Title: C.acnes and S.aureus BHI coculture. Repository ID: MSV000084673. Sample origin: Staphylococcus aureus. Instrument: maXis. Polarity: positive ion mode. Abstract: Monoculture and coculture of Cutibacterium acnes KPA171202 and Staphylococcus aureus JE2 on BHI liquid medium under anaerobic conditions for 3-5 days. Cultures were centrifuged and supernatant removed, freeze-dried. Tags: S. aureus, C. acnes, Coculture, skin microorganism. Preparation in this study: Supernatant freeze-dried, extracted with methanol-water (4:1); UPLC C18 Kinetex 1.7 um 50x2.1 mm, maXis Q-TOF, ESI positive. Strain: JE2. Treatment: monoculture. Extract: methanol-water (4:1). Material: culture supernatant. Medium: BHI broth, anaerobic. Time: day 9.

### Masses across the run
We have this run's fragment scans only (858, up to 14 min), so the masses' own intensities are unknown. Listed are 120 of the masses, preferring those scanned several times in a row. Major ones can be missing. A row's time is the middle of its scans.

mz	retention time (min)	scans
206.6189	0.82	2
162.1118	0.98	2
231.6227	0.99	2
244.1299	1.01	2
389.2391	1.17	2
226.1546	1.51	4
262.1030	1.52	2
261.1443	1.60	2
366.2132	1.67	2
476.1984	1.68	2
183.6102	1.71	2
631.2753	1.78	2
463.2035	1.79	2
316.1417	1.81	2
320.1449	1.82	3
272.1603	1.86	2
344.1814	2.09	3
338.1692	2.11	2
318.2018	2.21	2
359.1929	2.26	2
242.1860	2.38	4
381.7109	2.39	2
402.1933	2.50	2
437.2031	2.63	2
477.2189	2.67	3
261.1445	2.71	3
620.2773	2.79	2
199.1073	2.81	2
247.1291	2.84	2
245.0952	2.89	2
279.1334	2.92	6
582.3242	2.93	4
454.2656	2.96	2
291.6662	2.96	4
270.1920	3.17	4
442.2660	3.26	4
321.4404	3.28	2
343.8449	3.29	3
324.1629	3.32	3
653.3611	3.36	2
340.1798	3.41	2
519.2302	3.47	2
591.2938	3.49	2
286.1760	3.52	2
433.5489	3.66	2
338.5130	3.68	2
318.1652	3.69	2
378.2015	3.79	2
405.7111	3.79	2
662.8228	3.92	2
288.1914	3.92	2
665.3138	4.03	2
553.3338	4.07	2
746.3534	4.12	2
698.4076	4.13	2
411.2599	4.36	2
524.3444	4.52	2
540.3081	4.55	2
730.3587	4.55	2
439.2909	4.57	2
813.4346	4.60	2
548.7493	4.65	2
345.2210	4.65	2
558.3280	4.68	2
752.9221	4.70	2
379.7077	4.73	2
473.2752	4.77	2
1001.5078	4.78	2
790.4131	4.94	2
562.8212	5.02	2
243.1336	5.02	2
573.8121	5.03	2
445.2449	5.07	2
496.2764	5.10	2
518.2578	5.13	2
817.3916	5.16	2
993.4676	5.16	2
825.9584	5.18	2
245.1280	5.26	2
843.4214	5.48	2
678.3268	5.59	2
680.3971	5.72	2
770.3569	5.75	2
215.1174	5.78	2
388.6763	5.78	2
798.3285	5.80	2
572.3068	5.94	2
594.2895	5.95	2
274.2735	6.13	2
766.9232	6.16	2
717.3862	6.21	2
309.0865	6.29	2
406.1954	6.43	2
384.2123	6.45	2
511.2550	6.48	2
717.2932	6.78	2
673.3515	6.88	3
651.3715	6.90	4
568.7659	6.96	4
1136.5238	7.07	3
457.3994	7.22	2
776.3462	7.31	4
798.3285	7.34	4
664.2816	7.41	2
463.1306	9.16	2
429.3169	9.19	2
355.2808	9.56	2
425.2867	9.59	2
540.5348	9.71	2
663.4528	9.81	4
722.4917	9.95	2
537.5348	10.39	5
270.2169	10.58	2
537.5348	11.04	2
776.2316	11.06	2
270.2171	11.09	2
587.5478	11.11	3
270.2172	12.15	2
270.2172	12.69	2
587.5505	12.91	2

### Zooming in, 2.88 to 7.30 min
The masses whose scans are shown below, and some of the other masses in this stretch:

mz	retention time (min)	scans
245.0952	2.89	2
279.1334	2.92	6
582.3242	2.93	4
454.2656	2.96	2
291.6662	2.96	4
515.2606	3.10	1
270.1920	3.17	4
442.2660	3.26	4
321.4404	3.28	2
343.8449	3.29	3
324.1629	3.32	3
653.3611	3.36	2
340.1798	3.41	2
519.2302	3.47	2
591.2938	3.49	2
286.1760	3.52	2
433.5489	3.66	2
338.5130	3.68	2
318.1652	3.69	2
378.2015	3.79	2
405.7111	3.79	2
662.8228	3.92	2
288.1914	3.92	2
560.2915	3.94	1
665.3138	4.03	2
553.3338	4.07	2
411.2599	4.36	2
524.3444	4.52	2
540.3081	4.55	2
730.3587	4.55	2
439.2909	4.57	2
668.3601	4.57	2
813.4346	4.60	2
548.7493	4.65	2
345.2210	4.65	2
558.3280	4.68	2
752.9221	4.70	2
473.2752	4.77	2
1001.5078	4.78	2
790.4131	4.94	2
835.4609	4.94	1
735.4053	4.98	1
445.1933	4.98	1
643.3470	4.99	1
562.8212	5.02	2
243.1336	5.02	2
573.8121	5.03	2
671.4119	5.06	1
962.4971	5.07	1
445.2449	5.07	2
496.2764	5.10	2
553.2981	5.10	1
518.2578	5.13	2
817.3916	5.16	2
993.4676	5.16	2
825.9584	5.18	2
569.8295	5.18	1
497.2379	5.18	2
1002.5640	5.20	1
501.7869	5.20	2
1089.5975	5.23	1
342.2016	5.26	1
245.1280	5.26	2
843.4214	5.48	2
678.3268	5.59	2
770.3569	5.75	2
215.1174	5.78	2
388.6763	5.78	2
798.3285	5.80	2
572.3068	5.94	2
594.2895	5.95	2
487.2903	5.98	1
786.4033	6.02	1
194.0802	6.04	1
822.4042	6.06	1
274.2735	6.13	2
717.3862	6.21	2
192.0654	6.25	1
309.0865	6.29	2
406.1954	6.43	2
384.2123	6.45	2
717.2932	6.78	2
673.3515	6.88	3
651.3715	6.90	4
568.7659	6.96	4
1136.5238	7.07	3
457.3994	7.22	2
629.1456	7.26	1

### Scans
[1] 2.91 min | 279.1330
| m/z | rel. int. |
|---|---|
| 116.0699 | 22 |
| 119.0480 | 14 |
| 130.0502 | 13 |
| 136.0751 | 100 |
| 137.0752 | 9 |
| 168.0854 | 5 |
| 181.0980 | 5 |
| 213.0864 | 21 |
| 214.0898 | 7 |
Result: Tentatively tyrosyl-proline, NC(Cc1ccc(O)cc1)C(=O)N1CCCC1C(=O)O or a related isomer (C14H18N2O4, [M+H]+). Likely class: Carboxylic acids and derivatives.
Candidates for C14H18N2O4 [M+H]+, with the chance of each:
- tyrosyl-proline, NC(Cc1ccc(O)cc1)C(=O)N1CCCC1C(=O)O: 0.37
- something else: 0.63
Peak formulas, by exact mass:
- 116.0699 = C5H10NO2+
- 119.0480 = C8H7O+
- 130.0502 = C5H8NO3+
- 136.0751 = C8H10NO+
- 213.0864 = C9H13N2O4+

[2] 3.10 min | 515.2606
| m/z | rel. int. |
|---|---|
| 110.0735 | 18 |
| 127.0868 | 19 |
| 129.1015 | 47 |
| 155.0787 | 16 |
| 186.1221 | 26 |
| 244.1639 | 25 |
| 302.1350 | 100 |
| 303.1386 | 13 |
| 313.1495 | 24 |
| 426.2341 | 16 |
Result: Fragments with one fitting formula: 129.1015 C6H13N2O+.

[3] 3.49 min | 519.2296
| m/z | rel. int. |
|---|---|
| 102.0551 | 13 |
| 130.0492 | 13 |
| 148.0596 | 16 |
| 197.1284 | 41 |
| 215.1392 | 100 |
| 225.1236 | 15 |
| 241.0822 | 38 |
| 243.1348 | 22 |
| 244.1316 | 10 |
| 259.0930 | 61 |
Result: Ion C21H35N4O11+, likely [M+H]+ of C21H34N4O11; structure open. Likely class: Polypeptides.
Candidates for C21H34N4O11 [M+H]+, with the chance of each:
- CC(C)CC(NC(=O)C(N)CCC(=O)O)C(=O)NC(CCC(=O)O)C(=O)NC(CCC(=O)O)C(=O)O (in silico): 0.10
- CCC(C)C(NC(=O)C(N)CCC(=O)O)C(=O)NC(CCC(=O)O)C(=O)NC(CCC(=O)O)C(=O)O (in silico): 0.03
- something else: 0.87
Peak formulas, by exact mass:
- 102.0551 = C4H8NO2+
- 130.0492 = C5H8NO3+
- 148.0596 = C5H10NO4+
- 197.1284 = C10H17N2O2+
- 243.1348 = C14H17N3O+•
- 244.1316 = C15H18NO2+
- 259.0930 = C13H13N3O3+•

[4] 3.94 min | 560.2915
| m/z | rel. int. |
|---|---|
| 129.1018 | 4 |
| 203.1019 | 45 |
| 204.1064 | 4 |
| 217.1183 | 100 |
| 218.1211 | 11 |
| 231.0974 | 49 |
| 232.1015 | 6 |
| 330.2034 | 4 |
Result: Ion C24H42N5O10+, likely [M+H]+ of C24H41N5O10; structure open.

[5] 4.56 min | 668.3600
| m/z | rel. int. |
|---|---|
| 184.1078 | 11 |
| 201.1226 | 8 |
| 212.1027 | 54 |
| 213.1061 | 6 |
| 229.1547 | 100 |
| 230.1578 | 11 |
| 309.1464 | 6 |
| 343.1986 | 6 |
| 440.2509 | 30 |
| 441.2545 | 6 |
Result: Ion C30H50N7O10+, likely [M+H]+ of C30H49N7O10; structure open.

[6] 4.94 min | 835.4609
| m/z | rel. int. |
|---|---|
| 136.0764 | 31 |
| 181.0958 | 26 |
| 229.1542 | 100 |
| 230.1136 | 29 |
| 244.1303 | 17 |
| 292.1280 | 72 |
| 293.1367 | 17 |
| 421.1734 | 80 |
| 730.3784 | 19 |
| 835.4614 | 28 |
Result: No annotation.

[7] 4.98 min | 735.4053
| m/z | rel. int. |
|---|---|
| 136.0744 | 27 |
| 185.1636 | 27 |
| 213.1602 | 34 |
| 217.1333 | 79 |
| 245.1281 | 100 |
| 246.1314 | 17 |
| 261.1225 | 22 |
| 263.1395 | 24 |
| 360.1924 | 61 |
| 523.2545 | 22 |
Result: Tentatively CC(C)CC(N)C(=O)NC(C(=O)NC(Cc1ccc(O)cc1)C(=O)N1CCCC1C(=O)NC(Cc1ccccc1)C(=O)N1CCCC1C(=O)O)C(C)C or a related isomer (C39H54N6O8, [M+H]+).
Candidates for C39H54N6O8 [M+H]+, with the chance of each:
- CC(C)CC(N)C(=O)NC(C(=O)NC(Cc1ccc(O)cc1)C(=O)N1CCCC1C(=O)NC(Cc1ccccc1)C(=O)N1CCCC1C(=O)O)C(C)C: 0.38
- CCC(C)C(NC(=O)C(N)C(C)C)C(=O)NC(Cc1ccc(O)cc1)C(=O)N1CCCC1C(=O)NC(Cc1ccccc1)C(=O)N1CCCC1C(=O)O (in silico): 0.03
- something else: 0.59
Peak formulas, by exact mass:
- 136.0744 = C8H10NO+
- 185.1636 = C10H21N2O+
- 217.1333 = C13H17N2O+
- 245.1281 = C14H17N2O2+
- 261.1225 = C14H17N2O3+
- 263.1395 = C17H17N3+•

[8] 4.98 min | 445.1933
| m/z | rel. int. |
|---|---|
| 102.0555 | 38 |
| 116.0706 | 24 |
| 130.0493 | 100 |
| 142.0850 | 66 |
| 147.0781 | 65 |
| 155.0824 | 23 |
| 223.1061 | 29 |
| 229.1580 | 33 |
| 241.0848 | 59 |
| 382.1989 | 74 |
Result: Fragments with one fitting formula: 130.0493 C5H8NO3+, 116.0706 C5H10NO2+.

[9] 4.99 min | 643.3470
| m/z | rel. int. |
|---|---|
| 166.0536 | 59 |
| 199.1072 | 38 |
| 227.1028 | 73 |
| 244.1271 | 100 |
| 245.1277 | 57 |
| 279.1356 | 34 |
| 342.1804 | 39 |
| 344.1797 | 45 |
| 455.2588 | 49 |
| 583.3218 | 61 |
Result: Unknown.

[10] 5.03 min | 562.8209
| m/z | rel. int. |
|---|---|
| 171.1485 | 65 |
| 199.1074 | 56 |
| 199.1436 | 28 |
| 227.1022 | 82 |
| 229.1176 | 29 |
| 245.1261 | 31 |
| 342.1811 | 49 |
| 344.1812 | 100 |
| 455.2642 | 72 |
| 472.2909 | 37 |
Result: Fragments with one fitting formula: 171.1485 C9H19N2O+.

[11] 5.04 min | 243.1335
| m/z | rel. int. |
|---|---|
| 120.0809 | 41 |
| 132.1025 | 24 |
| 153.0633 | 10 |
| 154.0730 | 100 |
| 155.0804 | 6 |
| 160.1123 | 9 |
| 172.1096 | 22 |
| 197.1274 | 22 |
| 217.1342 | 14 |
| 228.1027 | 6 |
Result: Ion C11H19N2O4+, likely [M+H]+ of C11H18N2O4; structure open. Likely class: Carboxylic acids and derivatives. This scan alone may not settle the call.
Candidates for C11H18N2O4 [M+H]+, with the chance of each:
- Pyroglutamylleucine, CC(C)CC(NC(=O)C1CCC(=O)N1)C(=O)O: 0.07
- PyroglutamylIsoleucine, CCC(C)C(NC(=O)C1CCC(=O)N1)C(=O)O: 0.07
- something else: 0.86
Peak formulas, by exact mass:
- 120.0809 = C8H10N+
- 154.0730 = C7H10N2O2+•
- 155.0804 = C7H11N2O2+
- 197.1274 = C10H17N2O2+

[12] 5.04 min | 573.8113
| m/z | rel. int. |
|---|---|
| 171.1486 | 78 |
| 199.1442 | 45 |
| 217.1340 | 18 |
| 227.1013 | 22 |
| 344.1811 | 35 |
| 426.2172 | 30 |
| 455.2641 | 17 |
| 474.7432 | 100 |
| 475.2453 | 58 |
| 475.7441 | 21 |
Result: Fragments with one fitting formula: 171.1486 C9H19N2O+.

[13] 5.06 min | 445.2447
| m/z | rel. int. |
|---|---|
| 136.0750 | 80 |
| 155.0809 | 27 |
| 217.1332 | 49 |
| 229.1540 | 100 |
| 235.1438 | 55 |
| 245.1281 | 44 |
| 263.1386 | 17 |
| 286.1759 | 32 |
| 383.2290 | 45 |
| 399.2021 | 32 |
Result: Neutral losses: C2H6O to 399.2021. Fragments with one fitting formula: 155.0809 C7H11N2O2+, 136.0750 C8H10NO+. Commonly read as 136.0750 (tyrosine immonium), though other structures fit.

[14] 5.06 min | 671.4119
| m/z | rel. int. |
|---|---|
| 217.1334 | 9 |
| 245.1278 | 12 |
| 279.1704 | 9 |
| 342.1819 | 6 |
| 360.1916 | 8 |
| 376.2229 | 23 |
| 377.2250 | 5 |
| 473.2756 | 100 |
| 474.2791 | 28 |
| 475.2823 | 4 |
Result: Tentatively CC(C)CC(NC(=O)C(Cc1ccccc1)NC(=O)C1CCCN1C(=O)C1CCCN1C(=O)C(NC(=O)C(N)C(C)C)C(C)C)C(=O)O or a related isomer (C35H54N6O7, [M+H]+).
Peak formulas, by exact mass:
- 217.1334 = C13H17N2O+
- 245.1278 = C14H17N2O2+

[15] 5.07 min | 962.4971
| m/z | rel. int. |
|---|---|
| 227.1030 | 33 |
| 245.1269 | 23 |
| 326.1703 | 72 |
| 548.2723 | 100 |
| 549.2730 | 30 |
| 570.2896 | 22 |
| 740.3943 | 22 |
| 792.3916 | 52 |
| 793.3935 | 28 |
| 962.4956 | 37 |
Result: Ion C48H68N9O12+, likely [M+H]+ of C48H67N9O12; structure open.
Candidates for C48H67N9O12 [M+H]+, with the chance of each:
- CC(NC(=O)C(N)C(C)C)C(=O)N1CCCC1C(=O)NC(Cc1ccccc1)C(=O)N1CCCC1C(=O)NC(CCC(=O)O)C(=O)NC(C(=O)NC(Cc1ccccc1)C(=O)NCC(=O)O)C(C)C (in silico): 0.14
- something else: 0.86
Peak formulas, by exact mass:
- 227.1030 = C11H11N6+
- 245.1269 = C14H17N2O2+
- 962.4956 = C48H68N9O12+ (precursor)

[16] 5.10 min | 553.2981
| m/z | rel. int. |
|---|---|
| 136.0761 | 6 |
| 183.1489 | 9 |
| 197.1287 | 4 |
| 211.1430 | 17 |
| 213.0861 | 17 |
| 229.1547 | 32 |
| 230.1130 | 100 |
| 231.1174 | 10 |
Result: Ion formula probably C25H41N6O8+.
Peak formulas, by exact mass:
- 183.1489 = C10H19N2O+
- 211.1430 = C11H19N2O2+
- 213.0861 = C9H13N2O4+
- 230.1130 = C9H16N3O4+

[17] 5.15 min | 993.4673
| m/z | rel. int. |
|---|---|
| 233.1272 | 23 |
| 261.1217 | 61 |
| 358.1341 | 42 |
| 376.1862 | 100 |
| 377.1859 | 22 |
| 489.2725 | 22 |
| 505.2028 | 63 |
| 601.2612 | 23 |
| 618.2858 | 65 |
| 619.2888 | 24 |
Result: Ion C47H65N10O14+, likely [M+H]+ of C47H64N10O14; structure open.
Peak formulas, by exact mass:
- 233.1272 = C13H17N2O2+
- 261.1217 = C14H17N2O3+

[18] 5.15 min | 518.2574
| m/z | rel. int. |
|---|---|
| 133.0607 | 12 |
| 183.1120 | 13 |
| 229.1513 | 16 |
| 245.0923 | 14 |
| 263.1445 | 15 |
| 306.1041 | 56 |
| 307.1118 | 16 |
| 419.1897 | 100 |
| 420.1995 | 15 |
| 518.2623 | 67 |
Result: No annotation.

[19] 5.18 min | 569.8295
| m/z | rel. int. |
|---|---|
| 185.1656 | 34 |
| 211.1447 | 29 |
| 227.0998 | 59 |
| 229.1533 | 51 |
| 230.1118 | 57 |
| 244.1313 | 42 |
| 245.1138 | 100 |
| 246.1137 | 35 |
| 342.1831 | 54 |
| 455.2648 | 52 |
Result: No confident match or formula.

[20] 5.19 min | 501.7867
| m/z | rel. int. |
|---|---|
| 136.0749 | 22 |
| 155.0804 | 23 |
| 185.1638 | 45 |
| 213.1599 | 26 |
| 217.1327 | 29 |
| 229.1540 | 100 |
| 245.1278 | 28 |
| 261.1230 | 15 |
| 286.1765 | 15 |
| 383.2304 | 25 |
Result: Fragments with one fitting formula: 136.0749 C8H10NO+. Commonly read as 136.0749 (tyrosine immonium), though other structures fit.

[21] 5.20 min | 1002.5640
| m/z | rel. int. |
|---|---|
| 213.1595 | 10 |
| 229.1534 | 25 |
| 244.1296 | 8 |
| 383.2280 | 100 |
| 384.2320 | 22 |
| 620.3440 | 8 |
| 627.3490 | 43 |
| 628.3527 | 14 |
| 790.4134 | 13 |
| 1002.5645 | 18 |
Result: Ion C52H76N9O11+, likely [M+H]+ of C52H75N9O11; structure open.
Peak formulas, by exact mass:
- 213.1595 = C11H21N2O2+
- 229.1534 = C11H21N2O3+
- 244.1296 = C11H14N7+
- 1002.5645 = C52H76N9O11+ (precursor)

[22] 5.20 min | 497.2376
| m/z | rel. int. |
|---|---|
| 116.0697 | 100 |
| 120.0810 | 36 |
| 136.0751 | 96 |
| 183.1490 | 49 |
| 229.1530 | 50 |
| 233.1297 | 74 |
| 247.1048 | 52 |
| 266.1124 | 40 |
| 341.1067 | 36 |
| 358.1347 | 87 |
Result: Fragments with one fitting formula: 136.0751 C8H10NO+, 116.0697 C5H10NO2+. Commonly read as 136.0751 (tyrosine immonium), though other structures fit.

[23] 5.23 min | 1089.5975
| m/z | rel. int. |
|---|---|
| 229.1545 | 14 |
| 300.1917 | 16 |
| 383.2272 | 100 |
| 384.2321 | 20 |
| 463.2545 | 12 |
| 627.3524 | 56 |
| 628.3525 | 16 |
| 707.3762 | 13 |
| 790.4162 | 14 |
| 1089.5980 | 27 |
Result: Tentatively CCC(C)C(NC(=O)C1CCCN1C(=O)CNC(=O)C1CCCN1C(=O)C(Cc1ccccc1)NC(=O)C1CCCN1C(=O)C(Cc1ccc(O)cc1)NC(=O)C(NC(=O)C(CC(C)C)NC(=O)C(N)CO)C(C)C)C(=O)O or a related isomer (C55H80N10O13, [M+H]+). Likely class: Polypeptides.
Peak formulas, by exact mass:
- 229.1545 = C11H21N2O3+
- 1089.5980 = C55H81N10O13+ (precursor)

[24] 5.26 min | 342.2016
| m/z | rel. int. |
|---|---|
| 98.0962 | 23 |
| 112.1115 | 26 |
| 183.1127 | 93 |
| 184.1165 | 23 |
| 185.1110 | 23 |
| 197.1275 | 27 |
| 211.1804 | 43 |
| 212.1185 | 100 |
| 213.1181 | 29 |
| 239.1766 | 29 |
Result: Ion C16H28N3O5+, likely [M+H]+ of C16H27N3O5; structure open.
Peak formulas, by exact mass:
- 98.0962 = C6H12N+
- 112.1115 = C7H14N+
- 183.1127 = C9H15N2O2+
- 197.1275 = C10H17N2O2+
- 211.1804 = C12H23N2O+
- 212.1185 = C15H16O+•

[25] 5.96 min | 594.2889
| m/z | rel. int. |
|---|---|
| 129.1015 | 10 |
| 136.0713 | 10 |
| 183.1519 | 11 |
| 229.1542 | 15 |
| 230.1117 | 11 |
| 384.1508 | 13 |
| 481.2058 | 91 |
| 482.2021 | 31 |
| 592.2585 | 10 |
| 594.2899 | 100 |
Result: Ion formula probably C29H41N5NaO7+. This scan alone may not settle the call.
Peak formulas, by exact mass:
- 129.1015 = C6H13N2O+
- 136.0713 = C3H10N3O3+
- 229.1542 = C11H21N2O3+
- 230.1117 = C9H16N3O4+
- 594.2899 = C29H41N5NaO7+ (precursor)

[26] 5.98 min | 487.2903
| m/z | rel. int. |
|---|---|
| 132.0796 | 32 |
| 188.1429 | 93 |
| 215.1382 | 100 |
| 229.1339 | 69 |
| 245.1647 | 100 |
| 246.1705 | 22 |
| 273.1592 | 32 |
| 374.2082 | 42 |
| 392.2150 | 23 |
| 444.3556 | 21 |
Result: Ion C26H39N4O5+, likely [M+H]+ of C26H38N4O5; structure open. This scan alone may not settle the call.
Peak formulas, by exact mass:
- 132.0796 = C9H10N+
- 188.1429 = C13H18N+
- 215.1382 = C10H19N2O3+
- 245.1647 = C15H21N2O+
- 273.1592 = C16H21N2O2+
- 392.2150 = C20H30N3O5+

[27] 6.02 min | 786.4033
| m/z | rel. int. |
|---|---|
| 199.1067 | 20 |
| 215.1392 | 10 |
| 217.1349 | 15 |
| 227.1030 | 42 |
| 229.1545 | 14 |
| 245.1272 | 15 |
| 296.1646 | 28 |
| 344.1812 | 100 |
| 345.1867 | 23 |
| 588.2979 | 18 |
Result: Ion C38H56N7O11+, likely [M+H]+ of C38H55N7O11; structure open.
Peak formulas, by exact mass:
- 199.1067 = C9H15N2O3+
- 227.1030 = C11H11N6+
- 229.1545 = C11H21N2O3+
- 245.1272 = C14H17N2O2+

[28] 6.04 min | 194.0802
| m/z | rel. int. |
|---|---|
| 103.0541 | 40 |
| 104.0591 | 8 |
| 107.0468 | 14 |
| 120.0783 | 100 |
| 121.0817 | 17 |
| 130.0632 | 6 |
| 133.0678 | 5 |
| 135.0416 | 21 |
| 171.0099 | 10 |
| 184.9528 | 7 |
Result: The ion is C10H12NO3+. This scan alone may not settle the call.

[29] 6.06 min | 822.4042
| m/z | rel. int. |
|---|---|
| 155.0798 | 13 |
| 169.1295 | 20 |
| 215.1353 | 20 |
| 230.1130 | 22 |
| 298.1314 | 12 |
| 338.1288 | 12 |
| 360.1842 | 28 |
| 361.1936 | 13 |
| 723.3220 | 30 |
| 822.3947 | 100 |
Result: Ion formula probably C39H57N7NaO11+. Another ion of the same compound would help confirm this.
Peak formulas, by exact mass:
- 155.0798 = C5H9N5O+•
- 169.1295 = C7H18N2NaO+
- 215.1353 = C8H20N2NaO3+
- 723.3220 = C37H47N4O11+
- 822.3947 = C39H57N7NaO11+ (precursor)

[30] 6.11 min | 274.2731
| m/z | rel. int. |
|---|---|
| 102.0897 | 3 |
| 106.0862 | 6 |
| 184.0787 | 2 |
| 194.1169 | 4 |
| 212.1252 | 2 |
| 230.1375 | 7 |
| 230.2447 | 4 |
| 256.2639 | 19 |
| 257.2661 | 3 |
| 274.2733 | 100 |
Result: Ion formula probably C16H36NO2+.

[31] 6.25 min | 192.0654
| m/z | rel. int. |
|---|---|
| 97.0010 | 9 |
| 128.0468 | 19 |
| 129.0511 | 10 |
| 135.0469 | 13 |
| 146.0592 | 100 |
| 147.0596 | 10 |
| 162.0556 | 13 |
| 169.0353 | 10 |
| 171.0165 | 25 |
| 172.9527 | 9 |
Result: Ion C10H10NO3+, likely [M+H]+ of C10H9NO3; structure open.
Peak formulas, by exact mass:
- 146.0592 = C9H8NO+

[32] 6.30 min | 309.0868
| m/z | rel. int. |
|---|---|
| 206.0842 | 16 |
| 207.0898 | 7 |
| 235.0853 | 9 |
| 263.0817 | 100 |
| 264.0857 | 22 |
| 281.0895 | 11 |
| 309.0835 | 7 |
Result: The ion is C17H13N2O4+. This scan alone may not settle the call.

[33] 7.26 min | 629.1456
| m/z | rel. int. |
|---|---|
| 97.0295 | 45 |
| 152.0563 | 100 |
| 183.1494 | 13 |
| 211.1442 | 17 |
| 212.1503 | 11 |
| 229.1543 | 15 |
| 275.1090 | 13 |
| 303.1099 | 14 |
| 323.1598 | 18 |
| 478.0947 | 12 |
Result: Ion C20H26N10O12P+, likely [M+H]+ of C20H25N10O12P; structure open.
Peak formulas, by exact mass:
- 152.0563 = C5H6N5O+
- 229.1543 = C11H21N2O3+

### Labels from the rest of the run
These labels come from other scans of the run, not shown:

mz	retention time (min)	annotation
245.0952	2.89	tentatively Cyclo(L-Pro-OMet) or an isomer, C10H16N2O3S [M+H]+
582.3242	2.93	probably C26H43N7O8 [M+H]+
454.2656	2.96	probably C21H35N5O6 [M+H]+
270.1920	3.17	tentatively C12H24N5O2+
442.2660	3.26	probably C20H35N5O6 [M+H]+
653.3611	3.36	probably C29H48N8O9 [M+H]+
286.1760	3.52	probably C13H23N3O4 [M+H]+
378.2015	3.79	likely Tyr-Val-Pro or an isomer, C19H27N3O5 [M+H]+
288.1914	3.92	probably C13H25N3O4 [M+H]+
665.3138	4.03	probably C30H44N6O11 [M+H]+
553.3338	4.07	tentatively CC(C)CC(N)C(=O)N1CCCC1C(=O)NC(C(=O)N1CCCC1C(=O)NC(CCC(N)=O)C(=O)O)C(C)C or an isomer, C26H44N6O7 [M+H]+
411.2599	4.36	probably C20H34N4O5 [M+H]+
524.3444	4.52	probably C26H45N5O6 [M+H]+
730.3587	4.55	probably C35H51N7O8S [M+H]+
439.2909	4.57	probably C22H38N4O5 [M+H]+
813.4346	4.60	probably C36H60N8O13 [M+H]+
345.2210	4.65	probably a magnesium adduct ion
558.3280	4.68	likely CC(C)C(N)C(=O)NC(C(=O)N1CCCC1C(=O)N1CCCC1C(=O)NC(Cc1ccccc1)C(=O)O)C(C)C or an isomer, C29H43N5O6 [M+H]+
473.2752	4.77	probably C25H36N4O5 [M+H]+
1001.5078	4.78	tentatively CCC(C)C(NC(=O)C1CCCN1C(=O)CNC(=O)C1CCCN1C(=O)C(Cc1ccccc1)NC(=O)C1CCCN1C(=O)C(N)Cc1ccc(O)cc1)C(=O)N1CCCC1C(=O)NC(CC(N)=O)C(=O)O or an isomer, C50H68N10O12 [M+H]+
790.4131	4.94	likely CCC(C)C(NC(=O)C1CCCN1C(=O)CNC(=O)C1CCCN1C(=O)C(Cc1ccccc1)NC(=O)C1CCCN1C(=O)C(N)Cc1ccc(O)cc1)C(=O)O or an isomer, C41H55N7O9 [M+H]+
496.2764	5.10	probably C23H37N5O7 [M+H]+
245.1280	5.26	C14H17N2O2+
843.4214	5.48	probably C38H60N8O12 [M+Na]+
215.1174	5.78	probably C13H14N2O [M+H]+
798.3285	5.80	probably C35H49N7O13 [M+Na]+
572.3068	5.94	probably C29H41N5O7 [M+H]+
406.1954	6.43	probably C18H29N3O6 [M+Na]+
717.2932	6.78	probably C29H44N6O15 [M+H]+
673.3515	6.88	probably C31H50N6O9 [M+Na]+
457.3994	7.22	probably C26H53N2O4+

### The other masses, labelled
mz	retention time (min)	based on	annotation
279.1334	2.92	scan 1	tentatively tyrosyl-proline or an isomer, C14H18N2O4 [M+H]+
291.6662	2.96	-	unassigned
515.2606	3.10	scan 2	unassigned
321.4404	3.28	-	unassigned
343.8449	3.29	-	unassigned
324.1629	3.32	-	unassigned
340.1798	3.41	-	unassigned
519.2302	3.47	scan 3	probably C21H34N4O11 [M+H]+
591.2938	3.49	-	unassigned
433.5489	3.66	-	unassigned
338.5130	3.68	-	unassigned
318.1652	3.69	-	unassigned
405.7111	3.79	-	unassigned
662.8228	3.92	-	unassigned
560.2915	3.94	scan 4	probably C24H41N5O10 [M+H]+
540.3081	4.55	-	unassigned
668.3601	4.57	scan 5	probably C30H49N7O10 [M+H]+
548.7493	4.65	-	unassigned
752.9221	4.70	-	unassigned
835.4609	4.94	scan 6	unassigned
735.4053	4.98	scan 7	tentatively CC(C)CC(N)C(=O)NC(C(=O)NC(Cc1ccc(O)cc1)C(=O)N1CCCC1C(=O)NC(Cc1ccccc1)C(=O)N1CCCC1C(=O)O)C(C)C or an isomer, C39H54N6O8 [M+H]+
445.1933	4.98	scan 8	unassigned
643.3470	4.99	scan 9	unassigned
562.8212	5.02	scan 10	unassigned
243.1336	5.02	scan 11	probably C11H18N2O4 [M+H]+
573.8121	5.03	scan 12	unassigned
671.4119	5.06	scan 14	tentatively CC(C)CC(NC(=O)C(Cc1ccccc1)NC(=O)C1CCCN1C(=O)C1CCCN1C(=O)C(NC(=O)C(N)C(C)C)C(C)C)C(=O)O or an isomer, C35H54N6O7 [M+H]+
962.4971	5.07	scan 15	probably C48H67N9O12 [M+H]+
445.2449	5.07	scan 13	unassigned
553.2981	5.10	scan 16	tentatively C25H41N6O8+
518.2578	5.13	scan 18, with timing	probably [M+Na]+ of the molecule that gives 496.2764 (C23H37N5O7)
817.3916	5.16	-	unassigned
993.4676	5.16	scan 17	probably C47H64N10O14 [M+H]+
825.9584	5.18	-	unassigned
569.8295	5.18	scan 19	unassigned
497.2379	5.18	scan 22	unassigned
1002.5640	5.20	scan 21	probably C52H75N9O11 [M+H]+
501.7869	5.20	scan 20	unassigned
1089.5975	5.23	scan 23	tentatively CCC(C)C(NC(=O)C1CCCN1C(=O)CNC(=O)C1CCCN1C(=O)C(Cc1ccccc1)NC(=O)C1CCCN1C(=O)C(Cc1ccc(O)cc1)NC(=O)C(NC(=O)C(CC(C)C)NC(=O)C(N)CO)C(C)C)C(=O)O or an isomer, C55H80N10O13 [M+H]+
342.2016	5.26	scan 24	probably C16H27N3O5 [M+H]+
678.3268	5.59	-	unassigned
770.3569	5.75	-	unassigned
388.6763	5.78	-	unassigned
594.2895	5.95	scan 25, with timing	probably [M+Na]+ of the molecule that gives 572.3068 (C29H41N5O7)
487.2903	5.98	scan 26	probably C26H38N4O5 [M+H]+
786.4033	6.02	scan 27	probably C38H55N7O11 [M+H]+
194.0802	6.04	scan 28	probably C10H12NO3+
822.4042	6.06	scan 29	tentatively C39H57N7NaO11+
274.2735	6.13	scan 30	tentatively C16H36NO2+
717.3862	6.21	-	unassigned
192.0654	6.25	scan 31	probably C10H9NO3 [M+H]+
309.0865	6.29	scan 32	probably C17H13N2O4+
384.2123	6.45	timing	probably [M+H]+ of the molecule that gives 406.1954 (C18H29N3O6)
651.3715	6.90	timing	probably [M+H]+ of the molecule that gives 673.3515 (C31H50N6O9)
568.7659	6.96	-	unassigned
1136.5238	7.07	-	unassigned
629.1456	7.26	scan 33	probably C20H25N10O12P [M+H]+

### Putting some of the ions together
- At 5.10 min, 2 masses probably come from one molecule, C23H37N5O7: 496.2764 [M+H]+ and 518.2578 [M+Na]+.
- At 5.94 min, 2 masses probably come from one molecule, C29H41N5O7: 572.3068 [M+H]+ and 594.2895 [M+Na]+.
- At 6.43 min, 2 masses probably come from one molecule, C18H29N3O6: 406.1954 [M+Na]+ and 384.2123 [M+H]+.
- At 6.88 min, 2 masses probably come from one molecule, C31H50N6O9: 673.3515 [M+Na]+ and 651.3715 [M+H]+.